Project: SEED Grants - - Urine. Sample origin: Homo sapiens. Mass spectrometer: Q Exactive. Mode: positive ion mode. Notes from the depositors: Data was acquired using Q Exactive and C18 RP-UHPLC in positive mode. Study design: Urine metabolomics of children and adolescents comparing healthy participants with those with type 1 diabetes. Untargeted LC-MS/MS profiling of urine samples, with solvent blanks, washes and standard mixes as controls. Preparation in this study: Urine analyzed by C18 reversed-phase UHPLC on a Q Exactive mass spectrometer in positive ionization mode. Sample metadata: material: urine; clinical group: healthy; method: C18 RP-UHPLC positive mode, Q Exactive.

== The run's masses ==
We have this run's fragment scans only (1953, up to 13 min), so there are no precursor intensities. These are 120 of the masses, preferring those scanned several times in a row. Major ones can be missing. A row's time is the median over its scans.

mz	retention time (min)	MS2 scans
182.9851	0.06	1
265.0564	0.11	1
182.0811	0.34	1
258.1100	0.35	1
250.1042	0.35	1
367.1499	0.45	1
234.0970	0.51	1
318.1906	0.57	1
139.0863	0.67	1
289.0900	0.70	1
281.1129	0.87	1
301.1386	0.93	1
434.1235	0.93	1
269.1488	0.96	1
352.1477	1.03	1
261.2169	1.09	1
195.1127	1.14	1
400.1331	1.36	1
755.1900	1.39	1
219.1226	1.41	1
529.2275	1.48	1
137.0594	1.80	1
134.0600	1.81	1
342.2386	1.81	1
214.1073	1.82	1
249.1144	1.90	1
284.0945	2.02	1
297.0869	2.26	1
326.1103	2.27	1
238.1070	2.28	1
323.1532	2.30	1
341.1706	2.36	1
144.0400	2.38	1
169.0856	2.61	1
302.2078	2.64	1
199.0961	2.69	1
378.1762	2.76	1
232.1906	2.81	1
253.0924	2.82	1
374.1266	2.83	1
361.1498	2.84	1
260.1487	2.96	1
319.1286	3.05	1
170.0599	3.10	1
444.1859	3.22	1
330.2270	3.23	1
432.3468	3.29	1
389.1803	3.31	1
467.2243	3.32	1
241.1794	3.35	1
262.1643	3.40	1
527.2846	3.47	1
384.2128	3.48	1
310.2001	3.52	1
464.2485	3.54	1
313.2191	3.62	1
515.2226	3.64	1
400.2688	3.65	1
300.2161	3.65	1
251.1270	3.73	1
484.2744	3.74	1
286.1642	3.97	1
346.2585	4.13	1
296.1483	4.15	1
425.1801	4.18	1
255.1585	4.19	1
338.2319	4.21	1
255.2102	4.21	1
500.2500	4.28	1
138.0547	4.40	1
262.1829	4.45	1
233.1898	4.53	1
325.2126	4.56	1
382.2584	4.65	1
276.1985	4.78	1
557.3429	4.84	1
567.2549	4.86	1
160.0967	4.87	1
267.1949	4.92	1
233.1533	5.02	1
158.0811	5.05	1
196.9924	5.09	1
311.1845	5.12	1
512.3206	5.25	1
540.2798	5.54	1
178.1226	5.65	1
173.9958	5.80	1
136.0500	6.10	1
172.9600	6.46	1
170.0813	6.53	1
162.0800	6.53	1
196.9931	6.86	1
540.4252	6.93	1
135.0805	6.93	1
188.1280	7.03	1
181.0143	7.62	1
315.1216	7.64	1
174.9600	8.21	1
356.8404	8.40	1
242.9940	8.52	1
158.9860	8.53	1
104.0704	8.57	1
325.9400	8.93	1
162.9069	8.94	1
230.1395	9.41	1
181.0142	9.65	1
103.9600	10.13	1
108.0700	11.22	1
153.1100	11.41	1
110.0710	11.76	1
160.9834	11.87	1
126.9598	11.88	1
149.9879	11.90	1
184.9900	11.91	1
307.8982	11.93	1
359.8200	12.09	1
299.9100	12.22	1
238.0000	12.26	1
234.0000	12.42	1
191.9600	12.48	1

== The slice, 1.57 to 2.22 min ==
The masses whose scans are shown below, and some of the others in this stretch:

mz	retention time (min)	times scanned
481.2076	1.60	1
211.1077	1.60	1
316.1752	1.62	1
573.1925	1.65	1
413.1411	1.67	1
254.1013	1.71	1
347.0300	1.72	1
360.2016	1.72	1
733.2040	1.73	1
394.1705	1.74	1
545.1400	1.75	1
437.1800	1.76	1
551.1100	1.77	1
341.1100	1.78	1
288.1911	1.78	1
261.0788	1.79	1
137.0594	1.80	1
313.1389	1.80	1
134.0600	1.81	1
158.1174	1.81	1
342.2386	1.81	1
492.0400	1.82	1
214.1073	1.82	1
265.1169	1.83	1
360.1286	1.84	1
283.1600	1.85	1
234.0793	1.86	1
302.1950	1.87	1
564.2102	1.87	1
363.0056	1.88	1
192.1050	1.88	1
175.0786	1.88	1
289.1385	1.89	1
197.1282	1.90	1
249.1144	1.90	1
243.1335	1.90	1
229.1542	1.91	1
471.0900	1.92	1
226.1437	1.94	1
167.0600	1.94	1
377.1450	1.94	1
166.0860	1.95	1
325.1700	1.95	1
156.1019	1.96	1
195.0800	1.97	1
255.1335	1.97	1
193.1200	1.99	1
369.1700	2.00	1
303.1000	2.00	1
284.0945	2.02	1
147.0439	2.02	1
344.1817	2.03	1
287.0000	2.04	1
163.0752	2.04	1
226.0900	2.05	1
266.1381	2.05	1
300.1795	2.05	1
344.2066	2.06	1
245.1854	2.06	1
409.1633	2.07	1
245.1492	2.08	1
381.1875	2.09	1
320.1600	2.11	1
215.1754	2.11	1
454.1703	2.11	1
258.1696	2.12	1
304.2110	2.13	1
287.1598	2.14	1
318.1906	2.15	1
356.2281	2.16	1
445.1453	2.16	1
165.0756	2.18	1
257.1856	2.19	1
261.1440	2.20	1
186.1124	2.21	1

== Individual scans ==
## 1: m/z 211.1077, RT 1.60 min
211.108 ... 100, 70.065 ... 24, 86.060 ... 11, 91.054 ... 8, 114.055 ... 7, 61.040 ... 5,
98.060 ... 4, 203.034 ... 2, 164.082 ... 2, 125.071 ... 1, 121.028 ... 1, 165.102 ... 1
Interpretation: Composition C10H15N2O3+; not identified further.
Fragment ions: 211.108 C10H15N2O3+ (precursor); 125.071 C6H9N2O+ (C4H6O2 lost); 121.028 C7H5O2+ (C3H10N2O lost); 114.055 C5H8NO2+ (C5H7NO lost); 98.060 C5H8NO+; 91.054 C7H7+; 86.060 C4H8NO+; 70.065 C4H8N+
Candidates for C10H14N2O3 [M+H]+, with the chance of each: 0.28 Cyclic-Pro-hyp, O=C1C2CC(O)CN2C(=O)C2CCCN12; 0.04 Pelopurin A, O=C1C2CCCN2C(=O)C2(O)CCCN12; 0.04 O=C1C2C(O)CCN2C(=O)C2CCCN12 (in silico); 0.64 other

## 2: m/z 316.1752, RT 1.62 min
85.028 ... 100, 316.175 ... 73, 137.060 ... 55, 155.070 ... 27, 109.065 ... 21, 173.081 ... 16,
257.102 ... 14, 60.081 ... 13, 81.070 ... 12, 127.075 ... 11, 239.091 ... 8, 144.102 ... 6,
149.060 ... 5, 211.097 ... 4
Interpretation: Level 3: CAR 8:2;O2 | C15H25NO6 | [M+H]+.
Fragment ions: 316.175 C15H26NO6+ (precursor); 257.102 C12H17O6+ (C3H9N lost); 239.091 C12H15O5+; 173.081 C8H13O4+; 155.070 C8H11O3+; 149.060 C9H9O2+; 144.102 C7H14NO2+; 137.060 C8H9O2+; 127.075 C7H11O2+; 109.065 C7H9O+; 85.028 C4H5O2+; 81.070 C6H9+; 60.081 C3H10N+

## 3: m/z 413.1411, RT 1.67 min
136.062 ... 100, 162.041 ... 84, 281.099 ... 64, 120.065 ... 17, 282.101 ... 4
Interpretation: [M+H]+ of N6-Threonylcarbamoyladenosine (C15H20N6O8); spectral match. CC(O)C(NC(=O)Nc1ncnc2c1ncn2C1OC(CO)C(O)C1O)C(=O)O.
Fragment ions: 281.099 C10H13N6O4+ (*n1cnc2c(NC(=O)NC(C(=O)O)C(C)O)ncnc21); 162.041 C6H4N5O+; 136.062 C5H6N5+ protonated adenine; 120.065 C4H10NO3+ (*NC(C(=O)O)C(C)O)

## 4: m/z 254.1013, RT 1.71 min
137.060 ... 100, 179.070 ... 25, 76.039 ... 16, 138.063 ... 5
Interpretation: Ion C12H16NO5+, likely [M+H]+ of C12H15NO5; structure open. Likely class: Carboxylic acids and derivatives.
Fragment ions: 179.070 C10H11O3+ (C2H5NO2 lost); 137.060 C8H9O2+; 76.039 C2H6NO2+
Candidates for C12H15NO5 [M+H]+, with the chance of each: 0.15 2-[3-(4-hydroxy-3-methoxyphenyl)propanoylamino]acetic acid, COc1cc(CCC(=O)NCC(=O)O)ccc1O (in silico); 0.85 other

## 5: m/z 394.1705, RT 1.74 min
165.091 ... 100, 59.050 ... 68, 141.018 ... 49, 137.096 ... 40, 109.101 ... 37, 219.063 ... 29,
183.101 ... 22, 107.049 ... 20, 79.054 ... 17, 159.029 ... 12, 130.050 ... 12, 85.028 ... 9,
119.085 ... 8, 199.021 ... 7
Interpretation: Ion C16H28NO10+, likely [M+NH4]+ of C16H24O10; structure open.
Fragment ions: 183.101 C10H15O3+; 165.091 C10H13O2+; 159.029 C6H7O5+; 141.018 C6H5O4+; 137.096 C9H13O+; 119.085 C9H11+; 109.101 C8H13+; 107.049 C7H7O+; 85.028 C4H5O2+; 79.054 C6H7+; 59.050 C3H7O+

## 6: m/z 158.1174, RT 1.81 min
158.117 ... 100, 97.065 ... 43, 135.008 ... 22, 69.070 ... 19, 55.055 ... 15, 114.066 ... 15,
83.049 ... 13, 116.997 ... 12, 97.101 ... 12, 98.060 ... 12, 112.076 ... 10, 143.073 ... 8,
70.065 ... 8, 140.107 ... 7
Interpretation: Composition C8H16NO2+; not identified further.
Fragment ions: 158.117 C8H16NO2+ (precursor); 140.107 C8H14NO+ (H2O lost); 112.076 C6H10NO+ (C2H6O lost); 98.060 C5H8NO+ (C3H8O lost); 97.101 C7H13+ (CH3NO2 lost); 97.065 C6H9O+ (C2H7NO lost); 83.049 C5H7O+ (C3H9NO lost); 70.065 C4H8N+ (C4H8O2 lost); 69.070 C5H9+ (C3H7NO2 lost); 55.055 C4H7+

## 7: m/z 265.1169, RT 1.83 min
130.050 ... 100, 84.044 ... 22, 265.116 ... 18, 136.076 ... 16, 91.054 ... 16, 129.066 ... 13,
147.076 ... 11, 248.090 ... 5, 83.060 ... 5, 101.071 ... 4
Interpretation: Phenylacetylglutamine, C13H16N2O4, [M+H]+, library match (level 2). SMILES NC(=O)CCC(NC(=O)Cc1ccccc1)C(=O)O.
Fragment ions: 265.116 C13H17N2O4+ (precursor); 147.076 C5H11N2O3+ (*NC(CCC(N)=O)C(=O)O); 136.076 C8H10NO+ (*NC(=O)Cc1ccccc1); 130.050 C5H8NO3+ (*C(CCC(N)=O)C(=O)O); 129.066 C5H9N2O2+; 101.071 C4H9N2O+; 91.054 C7H7+ benzyl/tropylium; 84.044 C4H6NO+; 83.060 C4H7N2+

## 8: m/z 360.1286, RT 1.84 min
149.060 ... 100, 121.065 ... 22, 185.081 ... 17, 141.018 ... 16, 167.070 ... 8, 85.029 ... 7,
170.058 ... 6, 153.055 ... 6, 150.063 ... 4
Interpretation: Ion C15H22NO9+, likely [M+NH4]+ of C15H18O9; structure open. Likely class: Organooxygen compounds.
Fragment ions: 185.081 C9H13O4+; 167.070 C9H11O3+; 153.055 C8H9O3+; 149.060 C9H9O2+; 141.018 C6H5O4+; 121.065 C8H9O+; 85.029 C4H5O2+
Candidates for C15H18O9 [M+NH4]+, with the chance of each: 0.10 O=C(CCc1cccc(O)c1)OC1OC(C(=O)O)C(O)C(O)C1O; 0.90 other

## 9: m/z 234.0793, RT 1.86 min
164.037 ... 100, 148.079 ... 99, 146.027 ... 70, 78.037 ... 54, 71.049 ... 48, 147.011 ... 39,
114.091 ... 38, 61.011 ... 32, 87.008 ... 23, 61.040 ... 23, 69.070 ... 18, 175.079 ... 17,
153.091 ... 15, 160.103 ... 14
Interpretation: Ion C9H16NO4S+, likely [M+H]+ of C9H15NO4S; structure open.
Fragment ions: 175.079 C8H15O2S+ (CHNO2 lost); 164.037 C5H10NO3S+ (C4H6O lost); 153.091 C9H13O2+ (H3NO2S lost); 148.079 C6H14NOS+ (C3H2O3 lost); 147.011 C5H7O3S+ (C4H9NO lost); 146.027 C5H8NO2S+ (C4H8O2 lost); 114.091 C6H12NO+; 87.008 C3H3O3+; 78.037 C2H8NS+; 71.049 C4H7O+; 69.070 C5H9+; 61.011 C2H5S+
Candidates for C9H15NO4S [M+H]+, with the chance of each: 0.26 CC(C)C(=O)NCCSC(=O)CC(=O)O; 0.03 CCCC(=O)NCCSC(=O)CC(=O)O (in silico); 0.71 other

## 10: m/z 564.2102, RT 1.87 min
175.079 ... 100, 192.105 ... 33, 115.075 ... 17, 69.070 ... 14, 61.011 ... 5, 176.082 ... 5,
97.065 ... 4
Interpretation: Low-mass fragments fit 115.075 C6H11O2+, 69.070 C5H9+. Formula: undetermined. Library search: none.

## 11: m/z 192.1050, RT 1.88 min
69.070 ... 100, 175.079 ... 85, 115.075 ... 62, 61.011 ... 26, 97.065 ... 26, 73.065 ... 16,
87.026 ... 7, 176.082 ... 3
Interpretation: Composition C8H18NO2S+; not identified further.
Fragment ions: 175.079 C8H15O2S+ (NH3 lost); 115.075 C6H11O2+ (C2H7NS lost); 97.065 C6H9O+; 87.026 C4H7S+; 73.065 C4H9O+; 69.070 C5H9+; 61.011 C2H5S+

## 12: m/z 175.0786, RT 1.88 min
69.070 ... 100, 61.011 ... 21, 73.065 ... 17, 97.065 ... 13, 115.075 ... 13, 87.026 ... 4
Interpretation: Composition C8H15O2S+; not identified further.
Fragment ions: 115.075 C6H11O2+ (C2H4S lost); 97.065 C6H9O+ (C2H6OS lost); 87.026 C4H7S+ (C4H8O2 lost); 73.065 C4H9O+; 69.070 C5H9+; 61.011 C2H5S+

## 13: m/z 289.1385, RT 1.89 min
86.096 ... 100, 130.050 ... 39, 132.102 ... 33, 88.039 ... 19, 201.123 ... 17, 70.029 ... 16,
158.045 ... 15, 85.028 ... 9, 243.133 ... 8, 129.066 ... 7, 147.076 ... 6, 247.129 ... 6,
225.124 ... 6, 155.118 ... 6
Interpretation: Ion C12H21N2O6+, likely [M+H]+ of C12H20N2O6; structure open.
Fragment ions: 247.129 C10H19N2O5+ (C2H2O lost); 243.133 C11H19N2O4+ (CH2O2 lost); 225.124 C11H17N2O3+ (CH2O2 + H2O lost); 201.123 C9H17N2O3+ (C3H4O3 lost); 158.045 C6H8NO4+; 155.118 C8H15N2O+; 147.076 C5H11N2O3+; 132.102 C6H14NO2+; 130.050 C5H8NO3+; 129.066 C5H9N2O2+; 88.039 C3H6NO2+; 86.096 C5H12N+; 85.028 C4H5O2+; 70.029 C3H4NO+

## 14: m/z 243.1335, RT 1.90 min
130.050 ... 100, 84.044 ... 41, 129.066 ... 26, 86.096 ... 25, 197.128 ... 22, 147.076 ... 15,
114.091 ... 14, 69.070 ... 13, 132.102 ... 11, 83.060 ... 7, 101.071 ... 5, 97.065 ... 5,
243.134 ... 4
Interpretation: Composition C11H19N2O4+; not identified further. Likely class: Carboxylic acids and derivatives.
Fragment ions: 243.134 C11H19N2O4+ (precursor); 197.128 C10H17N2O2+ (CH2O2 lost); 147.076 C5H11N2O3+ (C6H8O lost); 132.102 C6H14NO2+; 130.050 C5H8NO3+; 129.066 C5H9N2O2+; 114.091 C6H12NO+; 101.071 C4H9N2O+; 97.065 C6H9O+; 86.096 C5H12N+; 84.044 C4H6NO+; 83.060 C4H7N2+; 69.070 C5H9+

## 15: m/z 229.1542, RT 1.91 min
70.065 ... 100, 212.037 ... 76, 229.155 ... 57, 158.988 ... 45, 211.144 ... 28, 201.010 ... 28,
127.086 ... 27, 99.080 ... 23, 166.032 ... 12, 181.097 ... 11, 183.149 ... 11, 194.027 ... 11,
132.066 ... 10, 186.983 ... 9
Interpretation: Ion C11H21N2O3+, likely [M+H]+ of C11H20N2O3; structure open. Likely class: Carboxylic acids and derivatives.
Fragment ions: 229.155 C11H21N2O3+ (precursor); 211.144 C11H19N2O2+ (H2O lost); 183.149 C10H19N2O+ (CH2O2 lost); 181.097 C9H13N2O2+; 132.066 C5H10NO3+ (C6H11N lost); 127.086 C6H11N2O+; 99.080 C6H11O+; 70.065 C4H8N+

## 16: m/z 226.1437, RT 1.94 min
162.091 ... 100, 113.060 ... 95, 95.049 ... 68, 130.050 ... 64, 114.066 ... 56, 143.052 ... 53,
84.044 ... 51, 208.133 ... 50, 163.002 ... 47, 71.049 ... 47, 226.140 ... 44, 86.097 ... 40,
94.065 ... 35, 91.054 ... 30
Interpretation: Ion C12H20NO3+, likely [M+H]+ of C12H19NO3; structure open.
Fragment ions: 208.133 C12H18NO2+ (H2O lost); 162.091 C10H12NO+; 130.050 C5H8NO3+ (C7H12 lost); 113.060 C6H9O2+; 95.049 C6H7O+; 94.065 C6H8N+; 91.054 C7H7+; 86.097 C5H12N+; 84.044 C4H6NO+; 71.049 C4H7O+

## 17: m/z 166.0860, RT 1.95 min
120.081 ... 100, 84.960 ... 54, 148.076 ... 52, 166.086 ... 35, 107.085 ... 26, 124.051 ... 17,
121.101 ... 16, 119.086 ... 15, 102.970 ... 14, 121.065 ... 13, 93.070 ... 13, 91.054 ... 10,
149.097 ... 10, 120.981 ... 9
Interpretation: Composition C9H12NO2+; not identified further. May be an in-source fragment.
Fragment ions: 166.086 C9H12NO2+ (precursor); 148.076 C9H10NO+ (H2O lost); 121.065 C8H9O+ (CH3NO lost); 120.081 C8H10N+ (CH2O2 lost); 107.085 C8H11+ (CHNO2 lost); 93.070 C7H9+ (C2H3NO2 lost); 91.054 C7H7+ (C2H5NO2 lost)

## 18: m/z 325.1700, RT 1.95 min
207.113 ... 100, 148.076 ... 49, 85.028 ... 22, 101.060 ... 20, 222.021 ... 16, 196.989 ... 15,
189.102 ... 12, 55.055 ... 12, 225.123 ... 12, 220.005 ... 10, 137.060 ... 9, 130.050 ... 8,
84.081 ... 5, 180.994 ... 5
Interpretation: Low-mass fragments fit 130.050 C5H8NO3+, 101.060 C5H9O2+, 85.028 C4H5O2+, 84.081 C5H10N+, 55.055 C4H7+. Formula: undetermined. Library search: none.

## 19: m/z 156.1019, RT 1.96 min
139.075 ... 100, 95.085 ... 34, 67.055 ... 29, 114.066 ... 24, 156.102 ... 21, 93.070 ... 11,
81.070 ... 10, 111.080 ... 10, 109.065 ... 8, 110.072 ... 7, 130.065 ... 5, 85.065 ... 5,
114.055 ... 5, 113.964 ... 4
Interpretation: Composition C8H14NO2+; not identified further.
Fragment ions: 156.102 C8H14NO2+ (precursor); 139.075 C8H11O2+ (NH3 lost); 114.055 C5H8NO2+ (C3H6 lost); 111.080 C7H11O+ (CH3NO lost); 109.065 C7H9O+ (CH5NO lost); 95.085 C7H11+ (CH3NO2 lost); 93.070 C7H9+ (CH5NO2 lost); 85.065 C5H9O+ (C3H5NO lost); 81.070 C6H9+ (C2H5NO2 lost); 67.055 C5H7+ (C3H7NO2 lost)

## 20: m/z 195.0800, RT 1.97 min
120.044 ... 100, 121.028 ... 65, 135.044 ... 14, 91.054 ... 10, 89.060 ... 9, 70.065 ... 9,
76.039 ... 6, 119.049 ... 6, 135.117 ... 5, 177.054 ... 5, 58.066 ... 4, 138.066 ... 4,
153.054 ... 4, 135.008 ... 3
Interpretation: Low-mass fragments fit 89.060 C4H9O2+, 76.039 C2H6NO2+, 70.065 C4H8N+. Formula: undetermined. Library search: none.

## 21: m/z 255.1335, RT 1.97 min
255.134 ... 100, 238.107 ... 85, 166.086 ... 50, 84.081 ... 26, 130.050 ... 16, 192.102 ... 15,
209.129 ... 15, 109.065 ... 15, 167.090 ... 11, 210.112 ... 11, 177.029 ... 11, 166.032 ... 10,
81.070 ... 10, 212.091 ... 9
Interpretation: Composition C12H19N2O4+; not identified further.
Fragment ions: 255.134 C12H19N2O4+ (precursor); 238.107 C12H16NO4+ (NH3 lost); 212.091 C10H14NO4+ (C2H5N lost); 210.112 C11H16NO3+ (CH3NO lost); 209.129 C11H17N2O2+ (CH2O2 lost); 192.102 C11H14NO2+ (CH5NO2 lost); 166.086 C9H12NO2+ (C3H7NO2 lost); 130.050 C5H8NO3+; 109.065 C7H9O+; 84.081 C5H10N+; 81.070 C6H9+

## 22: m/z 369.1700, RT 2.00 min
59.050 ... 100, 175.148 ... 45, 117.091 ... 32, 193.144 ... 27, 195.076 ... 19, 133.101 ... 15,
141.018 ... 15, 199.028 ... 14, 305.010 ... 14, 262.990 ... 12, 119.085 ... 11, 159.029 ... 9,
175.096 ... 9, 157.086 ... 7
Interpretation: Low-mass fragments fit 157.086 C8H13O3+, 133.101 C10H13+, 119.085 C9H11+, 117.091 C6H13O2+, 59.050 C3H7O+. Candidate ion formulas, none certain: C22H25O5+ 0.27. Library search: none.

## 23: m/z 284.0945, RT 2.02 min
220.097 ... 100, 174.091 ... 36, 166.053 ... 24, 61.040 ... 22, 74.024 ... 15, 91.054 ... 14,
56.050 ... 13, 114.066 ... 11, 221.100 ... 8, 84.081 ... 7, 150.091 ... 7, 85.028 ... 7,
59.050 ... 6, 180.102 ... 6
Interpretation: Ion C13H18NO4S+, likely [M+H]+ of C13H17NO4S; structure open. Likely class: Carboxylic acids and derivatives.
Fragment ions: 220.097 C12H14NO3+ (CH4OS lost); 180.102 C10H14NO2+; 174.091 C11H12NO+; 166.053 C5H12NO3S+; 150.091 C9H12NO+; 91.054 C7H7+; 85.028 C4H5O2+; 84.081 C5H10N+; 74.024 C2H4NO2+; 59.050 C3H7O+; 56.050 C3H6N+
Candidates for C13H17NO4S [M+H]+, with the chance of each: 0.22 4-methylsulfinyl-2-[(2-phenylacetyl)amino]butanoic acid, CS(=O)CCC(NC(=O)Cc1ccccc1)C(=O)O (in silico); 0.78 other

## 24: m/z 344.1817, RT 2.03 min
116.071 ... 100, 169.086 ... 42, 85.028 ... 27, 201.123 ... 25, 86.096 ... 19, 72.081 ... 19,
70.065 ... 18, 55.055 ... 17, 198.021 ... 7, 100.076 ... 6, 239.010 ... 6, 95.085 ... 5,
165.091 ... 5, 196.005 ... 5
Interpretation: Ion C15H26N3O6+, likely [M+H]+ of C15H25N3O6; structure open. Likely class: Carboxylic acids and derivatives.
Fragment ions: 201.123 C9H17N2O3+; 169.086 C9H13O3+; 165.091 C10H13O2+; 116.071 C5H10NO2+; 100.076 C5H10NO+; 95.085 C7H11+; 86.096 C5H12N+; 85.028 C4H5O2+; 72.081 C4H10N+; 70.065 C4H8N+; 55.055 C4H7+

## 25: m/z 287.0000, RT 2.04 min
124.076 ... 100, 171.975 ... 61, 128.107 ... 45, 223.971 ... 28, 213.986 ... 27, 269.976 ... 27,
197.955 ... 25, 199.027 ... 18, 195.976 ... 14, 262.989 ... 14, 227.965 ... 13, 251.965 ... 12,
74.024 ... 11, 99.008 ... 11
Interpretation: Low-mass fragments fit 99.008 C4H3O3+, 74.024 C2H4NO2+. Formula: undetermined. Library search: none.

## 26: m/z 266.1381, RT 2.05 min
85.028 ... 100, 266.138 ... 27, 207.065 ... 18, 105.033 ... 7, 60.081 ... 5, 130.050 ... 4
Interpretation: [M]+, C14H20NO4, C[N+](C)(C)CC(CC(=O)O)OC(=O)c1ccccc1, Benzoyl-carnitine [level 2].
Fragment ions: 266.138 C14H20NO4+ (precursor); 207.065 C11H11O4+ (*CC(CC(=O)O)OC(=O)c1ccccc1); 105.033 C7H5O+ benzoyl; 85.028 C4H5O2+ acylcarnitine marker; 60.081 C3H10N+ protonated trimethylamine

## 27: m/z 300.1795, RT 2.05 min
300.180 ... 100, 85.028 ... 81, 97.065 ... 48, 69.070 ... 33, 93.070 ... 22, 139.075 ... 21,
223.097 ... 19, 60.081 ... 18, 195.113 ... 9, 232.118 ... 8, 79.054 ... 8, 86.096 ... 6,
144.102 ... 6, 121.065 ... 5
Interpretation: [M+H]+ of CAR 8:2;O, C15H25NO5 (rule-based lipid annotation).
Fragment ions: 300.180 C15H26NO5+ (precursor); 232.118 C10H18NO5+ (C5H8 lost); 223.097 C12H15O4+; 144.102 C7H14NO2+; 139.075 C8H11O2+; 121.065 C8H9O+; 97.065 C6H9O+; 93.070 C7H9+; 86.096 C5H12N+; 85.028 C4H5O2+; 79.054 C6H7+; 69.070 C5H9+; 60.081 C3H10N+

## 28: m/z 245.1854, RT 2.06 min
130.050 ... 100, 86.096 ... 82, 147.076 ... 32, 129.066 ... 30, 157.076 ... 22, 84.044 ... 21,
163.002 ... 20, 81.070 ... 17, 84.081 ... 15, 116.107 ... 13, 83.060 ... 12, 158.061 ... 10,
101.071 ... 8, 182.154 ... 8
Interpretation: Ion C12H25N2O3+, likely [M+H]+ of C12H24N2O3; structure open.
Fragment ions: 182.154 C11H20NO+ (CH5NO2 lost); 147.076 C5H11N2O3+ (C7H14 lost); 130.050 C5H8NO3+; 129.066 C5H9N2O2+; 116.107 C6H14NO+; 101.071 C4H9N2O+; 86.096 C5H12N+; 84.081 C5H10N+; 84.044 C4H6NO+; 83.060 C4H7N2+; 81.070 C6H9+

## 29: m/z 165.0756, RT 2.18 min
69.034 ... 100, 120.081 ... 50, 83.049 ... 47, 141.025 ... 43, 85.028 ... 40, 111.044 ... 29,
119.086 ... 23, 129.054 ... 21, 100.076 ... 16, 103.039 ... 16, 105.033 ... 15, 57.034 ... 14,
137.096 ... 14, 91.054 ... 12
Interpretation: Losses from the precursor: 2 H2O to 129.054, 3 H2O to 111.044. Low-mass fragments fit 103.039 C4H7O3+, 100.076 C5H10NO+, 57.034 C3H5O+. Formula: undetermined. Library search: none.

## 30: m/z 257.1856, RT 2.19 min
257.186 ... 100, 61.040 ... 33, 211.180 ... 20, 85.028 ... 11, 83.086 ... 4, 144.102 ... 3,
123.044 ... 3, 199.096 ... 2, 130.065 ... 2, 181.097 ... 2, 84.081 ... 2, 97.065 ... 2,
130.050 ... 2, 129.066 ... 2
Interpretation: Ion C13H25N2O3+, likely [M+H]+ of C13H24N2O3; structure open.
Fragment ions: 257.186 C13H25N2O3+ (precursor); 211.180 C12H23N2O+ (CH2O2 lost); 144.102 C7H14NO2+; 130.065 C9H8N+; 130.050 C5H8NO3+; 129.066 C5H9N2O2+; 123.044 C7H7O2+; 97.065 C6H9O+; 85.028 C4H5O2+; 84.081 C5H10N+; 83.086 C6H11+

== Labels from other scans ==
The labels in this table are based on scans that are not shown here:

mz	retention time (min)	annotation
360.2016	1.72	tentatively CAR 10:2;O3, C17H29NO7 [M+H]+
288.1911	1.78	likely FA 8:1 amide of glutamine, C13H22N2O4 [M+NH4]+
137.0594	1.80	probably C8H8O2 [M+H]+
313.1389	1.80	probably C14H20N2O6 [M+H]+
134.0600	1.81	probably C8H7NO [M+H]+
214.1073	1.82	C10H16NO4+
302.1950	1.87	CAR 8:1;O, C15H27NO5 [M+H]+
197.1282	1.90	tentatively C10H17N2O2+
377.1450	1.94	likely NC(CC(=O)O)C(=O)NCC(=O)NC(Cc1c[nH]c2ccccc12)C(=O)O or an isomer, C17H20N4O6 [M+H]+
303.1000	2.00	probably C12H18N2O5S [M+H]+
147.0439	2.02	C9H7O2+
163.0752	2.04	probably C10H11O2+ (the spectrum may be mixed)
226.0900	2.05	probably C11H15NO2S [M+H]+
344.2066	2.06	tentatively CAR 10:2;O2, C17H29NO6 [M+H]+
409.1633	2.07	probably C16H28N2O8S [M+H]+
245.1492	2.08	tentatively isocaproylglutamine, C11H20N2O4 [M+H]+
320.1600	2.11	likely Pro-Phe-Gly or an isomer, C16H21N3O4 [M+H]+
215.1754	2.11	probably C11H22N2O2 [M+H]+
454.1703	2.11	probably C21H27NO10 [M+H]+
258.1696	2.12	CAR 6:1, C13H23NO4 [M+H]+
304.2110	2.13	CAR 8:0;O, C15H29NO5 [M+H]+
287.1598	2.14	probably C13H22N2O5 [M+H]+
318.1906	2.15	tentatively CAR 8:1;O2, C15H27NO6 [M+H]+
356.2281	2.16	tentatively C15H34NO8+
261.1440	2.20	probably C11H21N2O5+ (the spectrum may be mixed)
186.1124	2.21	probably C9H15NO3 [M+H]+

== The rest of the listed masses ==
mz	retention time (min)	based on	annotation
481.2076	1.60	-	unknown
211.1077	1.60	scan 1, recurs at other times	C10H15N2O3+ (perhaps background, or a peak's tail)
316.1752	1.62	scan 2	CAR 8:2;O2, C15H25NO6 [M+H]+
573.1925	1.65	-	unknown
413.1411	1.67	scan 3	putatively N6-Threonylcarbamoyladenosine, C15H20N6O8 [M+H]+
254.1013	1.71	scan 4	probably C12H15NO5 [M+H]+
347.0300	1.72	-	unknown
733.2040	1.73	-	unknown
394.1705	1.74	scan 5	probably C16H24O10 [M+NH4]+
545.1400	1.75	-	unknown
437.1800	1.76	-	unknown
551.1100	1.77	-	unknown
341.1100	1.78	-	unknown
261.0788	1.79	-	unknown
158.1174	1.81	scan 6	C8H16NO2+
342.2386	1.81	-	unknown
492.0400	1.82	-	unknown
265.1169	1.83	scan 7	putatively Phenylacetylglutamine, C13H16N2O4 [M+H]+
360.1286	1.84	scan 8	probably C15H18O9 [M+NH4]+
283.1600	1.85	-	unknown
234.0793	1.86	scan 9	probably C9H15NO4S [M+H]+
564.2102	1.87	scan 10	unknown
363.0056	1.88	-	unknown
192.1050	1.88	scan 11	C8H18NO2S+
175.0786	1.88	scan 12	C8H15O2S+
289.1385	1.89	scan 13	probably C12H20N2O6 [M+H]+
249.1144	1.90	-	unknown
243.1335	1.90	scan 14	C11H19N2O4+
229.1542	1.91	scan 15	probably C11H20N2O3 [M+H]+
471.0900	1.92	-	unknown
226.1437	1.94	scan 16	probably C12H19NO3 [M+H]+
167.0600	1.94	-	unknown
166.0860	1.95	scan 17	C9H12NO2+
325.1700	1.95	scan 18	unknown
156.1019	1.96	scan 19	C8H14NO2+
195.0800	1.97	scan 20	unknown
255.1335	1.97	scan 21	C12H19N2O4+
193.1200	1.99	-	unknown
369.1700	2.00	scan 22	unknown
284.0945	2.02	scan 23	probably C13H17NO4S [M+H]+
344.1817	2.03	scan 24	probably C15H25N3O6 [M+H]+
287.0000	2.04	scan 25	unknown
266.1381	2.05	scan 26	putatively Benzoyl-carnitine, C14H20NO4 [M]+
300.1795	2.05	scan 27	CAR 8:2;O, C15H25NO5 [M+H]+
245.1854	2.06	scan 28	probably C12H24N2O3 [M+H]+
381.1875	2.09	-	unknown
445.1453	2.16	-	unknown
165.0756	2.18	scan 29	unknown
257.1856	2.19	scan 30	probably C13H24N2O3 [M+H]+